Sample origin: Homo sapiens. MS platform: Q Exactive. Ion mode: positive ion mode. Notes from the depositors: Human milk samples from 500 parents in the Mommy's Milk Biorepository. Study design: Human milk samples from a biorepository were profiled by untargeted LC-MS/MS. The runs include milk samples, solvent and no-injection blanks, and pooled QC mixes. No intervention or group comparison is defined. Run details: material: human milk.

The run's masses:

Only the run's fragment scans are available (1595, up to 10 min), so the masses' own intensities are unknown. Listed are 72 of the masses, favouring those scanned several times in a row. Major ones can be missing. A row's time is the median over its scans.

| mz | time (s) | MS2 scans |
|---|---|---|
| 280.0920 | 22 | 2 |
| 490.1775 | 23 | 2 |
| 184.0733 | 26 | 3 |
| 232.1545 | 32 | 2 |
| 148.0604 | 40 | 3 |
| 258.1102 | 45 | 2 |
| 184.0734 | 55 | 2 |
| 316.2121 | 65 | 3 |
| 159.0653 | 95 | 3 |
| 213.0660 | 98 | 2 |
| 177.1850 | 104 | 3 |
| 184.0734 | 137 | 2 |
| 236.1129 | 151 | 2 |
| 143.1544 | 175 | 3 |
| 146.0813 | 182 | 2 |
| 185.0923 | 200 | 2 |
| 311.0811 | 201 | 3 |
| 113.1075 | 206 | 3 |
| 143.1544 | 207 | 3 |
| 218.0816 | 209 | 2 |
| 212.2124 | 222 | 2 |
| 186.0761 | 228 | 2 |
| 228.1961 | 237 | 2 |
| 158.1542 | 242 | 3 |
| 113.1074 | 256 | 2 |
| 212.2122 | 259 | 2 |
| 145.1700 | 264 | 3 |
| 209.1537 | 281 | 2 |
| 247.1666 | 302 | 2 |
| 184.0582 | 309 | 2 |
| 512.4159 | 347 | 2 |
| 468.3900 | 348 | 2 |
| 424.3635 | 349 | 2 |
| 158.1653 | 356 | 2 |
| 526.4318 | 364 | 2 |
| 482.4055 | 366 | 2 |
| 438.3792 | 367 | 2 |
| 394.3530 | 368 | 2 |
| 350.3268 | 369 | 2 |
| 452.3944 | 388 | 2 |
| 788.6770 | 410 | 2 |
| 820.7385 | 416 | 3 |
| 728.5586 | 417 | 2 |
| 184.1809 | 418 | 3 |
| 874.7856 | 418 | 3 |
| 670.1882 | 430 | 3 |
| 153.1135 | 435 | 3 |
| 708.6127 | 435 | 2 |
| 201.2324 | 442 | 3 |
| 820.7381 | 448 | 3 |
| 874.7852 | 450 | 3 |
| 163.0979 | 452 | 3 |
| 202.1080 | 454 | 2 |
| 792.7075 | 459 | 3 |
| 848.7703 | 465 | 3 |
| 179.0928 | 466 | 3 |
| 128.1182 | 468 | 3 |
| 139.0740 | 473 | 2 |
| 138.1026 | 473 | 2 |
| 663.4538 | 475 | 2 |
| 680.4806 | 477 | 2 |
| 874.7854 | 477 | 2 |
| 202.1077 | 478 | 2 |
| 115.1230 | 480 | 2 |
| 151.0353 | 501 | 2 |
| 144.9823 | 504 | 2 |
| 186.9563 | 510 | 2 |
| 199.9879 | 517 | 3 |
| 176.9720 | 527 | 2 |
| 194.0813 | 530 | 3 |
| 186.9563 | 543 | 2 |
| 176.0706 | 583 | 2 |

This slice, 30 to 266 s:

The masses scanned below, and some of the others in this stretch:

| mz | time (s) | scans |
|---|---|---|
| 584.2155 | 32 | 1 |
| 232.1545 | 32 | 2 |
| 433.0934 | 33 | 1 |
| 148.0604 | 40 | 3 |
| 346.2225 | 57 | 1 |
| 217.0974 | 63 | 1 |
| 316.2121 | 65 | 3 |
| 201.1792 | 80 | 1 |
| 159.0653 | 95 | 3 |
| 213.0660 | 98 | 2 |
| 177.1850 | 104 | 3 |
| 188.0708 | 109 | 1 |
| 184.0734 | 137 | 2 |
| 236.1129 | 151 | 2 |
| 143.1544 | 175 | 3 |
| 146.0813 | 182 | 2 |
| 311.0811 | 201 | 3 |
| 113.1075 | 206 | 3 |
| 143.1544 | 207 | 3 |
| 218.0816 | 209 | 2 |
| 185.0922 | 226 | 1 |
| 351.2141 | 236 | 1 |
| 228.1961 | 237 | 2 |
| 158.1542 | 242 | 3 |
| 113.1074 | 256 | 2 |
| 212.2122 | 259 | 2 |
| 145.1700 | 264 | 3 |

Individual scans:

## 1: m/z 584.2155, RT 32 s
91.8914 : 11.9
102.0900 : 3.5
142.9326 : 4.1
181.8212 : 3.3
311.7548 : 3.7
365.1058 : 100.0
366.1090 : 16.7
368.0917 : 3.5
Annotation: Ion formula probably C21H39NNaO16+. Another ion of the same compound would help confirm this. Estimated probability 0.72.
Annotated peaks:
- 365.1058 = C12H22NaO11+

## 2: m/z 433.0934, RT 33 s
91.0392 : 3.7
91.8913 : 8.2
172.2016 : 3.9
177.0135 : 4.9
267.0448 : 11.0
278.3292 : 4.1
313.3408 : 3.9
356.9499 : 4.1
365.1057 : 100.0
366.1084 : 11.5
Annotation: Ranked ion formulas (unconfirmed): C19H22NaO8S+, score 0.17.

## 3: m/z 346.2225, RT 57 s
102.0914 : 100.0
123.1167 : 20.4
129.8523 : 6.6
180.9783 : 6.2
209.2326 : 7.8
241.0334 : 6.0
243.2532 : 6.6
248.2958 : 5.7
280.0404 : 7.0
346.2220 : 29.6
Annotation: Ion formula probably C17H32NO6+. Estimated probability 0.61.
Annotated peaks:
- 346.2220 = C17H32NO6+ precursor
- 123.1167 = C9H15+
- 102.0914 = C5H12NO+

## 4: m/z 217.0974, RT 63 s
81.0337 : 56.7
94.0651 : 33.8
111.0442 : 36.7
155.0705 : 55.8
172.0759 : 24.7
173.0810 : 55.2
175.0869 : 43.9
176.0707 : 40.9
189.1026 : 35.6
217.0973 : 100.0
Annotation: Mass differences fit CO to 189.1026, C2H2O to 175.0869, CH3NO to 172.0759. By mass alone: 111.0442 C6H7O2+, 94.0651 C6H8N+, 81.0337 C5H5O+.

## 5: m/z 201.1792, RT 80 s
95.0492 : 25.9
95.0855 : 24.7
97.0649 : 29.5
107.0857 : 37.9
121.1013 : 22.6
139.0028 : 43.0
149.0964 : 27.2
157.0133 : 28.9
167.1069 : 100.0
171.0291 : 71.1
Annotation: Ion formula probably C10H22N3O+. What was isolated is the M+1 isotope of that ion.

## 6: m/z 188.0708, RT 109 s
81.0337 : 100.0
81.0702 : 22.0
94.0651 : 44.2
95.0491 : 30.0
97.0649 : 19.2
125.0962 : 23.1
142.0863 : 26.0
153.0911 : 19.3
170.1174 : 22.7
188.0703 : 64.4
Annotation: Ion formula C11H10NO2+; adduct and structure open.

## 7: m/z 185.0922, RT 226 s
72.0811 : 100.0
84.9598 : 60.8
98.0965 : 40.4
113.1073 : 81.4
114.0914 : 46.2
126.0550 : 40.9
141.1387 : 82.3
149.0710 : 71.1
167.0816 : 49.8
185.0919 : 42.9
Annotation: Ion C8H13N2O3+, likely [M+H]+ of C8H12N2O3; structure open. Estimated probability 0.77.
Annotated peaks:
- 185.0919 = C8H13N2O3+ precursor
- 167.0816 = C8H11N2O2+
- 149.0710 = C8H9N2O+
- 126.0550 = C6H8NO2+
- 114.0914 = C6H12NO+
- 113.1073 = C6H13N2+
- 98.0965 = C6H12N+
- 72.0811 = C4H10N+
Chance of each structure for C8H12N2O3 [M+H]+:
- 4-pyrazin-2-ylbutane-1,2,3-triol, OCC(O)C(O)Cc1cnccn1, p=18%
- 3-[3-(hydroxymethyl)pyrazin-2-yl]propane-1,2-diol, OCc1nccnc1CC(O)CO, p=3%
- [5,6-bis(hydroxymethyl)-3-methylpyrazin-2-yl]methanol, Cc1nc(CO)c(CO)nc1CO, p=3%
- other, p=76%

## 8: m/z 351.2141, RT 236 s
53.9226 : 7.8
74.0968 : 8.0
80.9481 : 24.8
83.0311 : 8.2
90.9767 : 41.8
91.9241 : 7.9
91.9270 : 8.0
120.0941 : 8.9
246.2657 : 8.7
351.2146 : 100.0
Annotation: Ion formula C18H32NaO5+; adduct and structure open. Another ion of the same compound would help confirm this.

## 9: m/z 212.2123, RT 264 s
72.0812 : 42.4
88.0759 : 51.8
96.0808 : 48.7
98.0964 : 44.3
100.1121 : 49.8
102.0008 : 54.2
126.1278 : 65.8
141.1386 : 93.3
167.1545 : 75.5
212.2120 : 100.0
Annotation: Ion formula C12H26N3+; adduct and structure open. Another ion of the same compound would help confirm this. Estimated probability 0.97.
Annotated peaks:
- 212.2120 = C12H26N3+ precursor
- 167.1545 = C10H19N2+
- 141.1386 = C8H17N2+
- 126.1278 = C8H16N+
- 100.1121 = C6H14N+
- 98.0964 = C6H12N+
- 96.0808 = C6H10N+
- 72.0812 = C4H10N+

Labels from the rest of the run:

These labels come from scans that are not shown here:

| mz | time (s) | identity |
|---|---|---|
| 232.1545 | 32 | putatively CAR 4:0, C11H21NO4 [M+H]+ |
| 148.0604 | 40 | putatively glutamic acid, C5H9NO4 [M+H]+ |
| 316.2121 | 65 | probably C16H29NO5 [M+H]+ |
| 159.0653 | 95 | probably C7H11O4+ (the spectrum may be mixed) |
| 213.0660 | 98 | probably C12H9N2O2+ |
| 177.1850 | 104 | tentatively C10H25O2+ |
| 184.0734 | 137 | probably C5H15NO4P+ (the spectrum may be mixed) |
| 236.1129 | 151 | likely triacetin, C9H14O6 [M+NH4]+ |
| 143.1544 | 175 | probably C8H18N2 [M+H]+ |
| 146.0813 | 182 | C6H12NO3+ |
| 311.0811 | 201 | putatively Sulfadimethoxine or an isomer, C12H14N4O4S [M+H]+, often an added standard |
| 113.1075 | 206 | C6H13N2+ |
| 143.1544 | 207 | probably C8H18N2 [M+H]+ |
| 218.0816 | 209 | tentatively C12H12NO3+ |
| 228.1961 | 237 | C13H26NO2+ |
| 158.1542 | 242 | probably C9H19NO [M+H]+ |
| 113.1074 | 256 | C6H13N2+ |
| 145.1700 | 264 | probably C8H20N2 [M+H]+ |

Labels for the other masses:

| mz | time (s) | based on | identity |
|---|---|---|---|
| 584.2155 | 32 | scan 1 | tentatively C21H39NNaO16+ |
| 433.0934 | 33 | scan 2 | unknown |
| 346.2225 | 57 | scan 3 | tentatively C17H32NO6+ |
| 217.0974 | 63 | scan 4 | unknown |
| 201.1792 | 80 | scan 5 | perhaps an isotope peak of C10H22N3O+ |
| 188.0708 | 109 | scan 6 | probably C11H10NO2+ |
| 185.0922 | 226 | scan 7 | probably C8H12N2O3 [M+H]+ |
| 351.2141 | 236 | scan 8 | probably C18H32NaO5+ |
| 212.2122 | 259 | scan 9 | probably C12H26N3+ |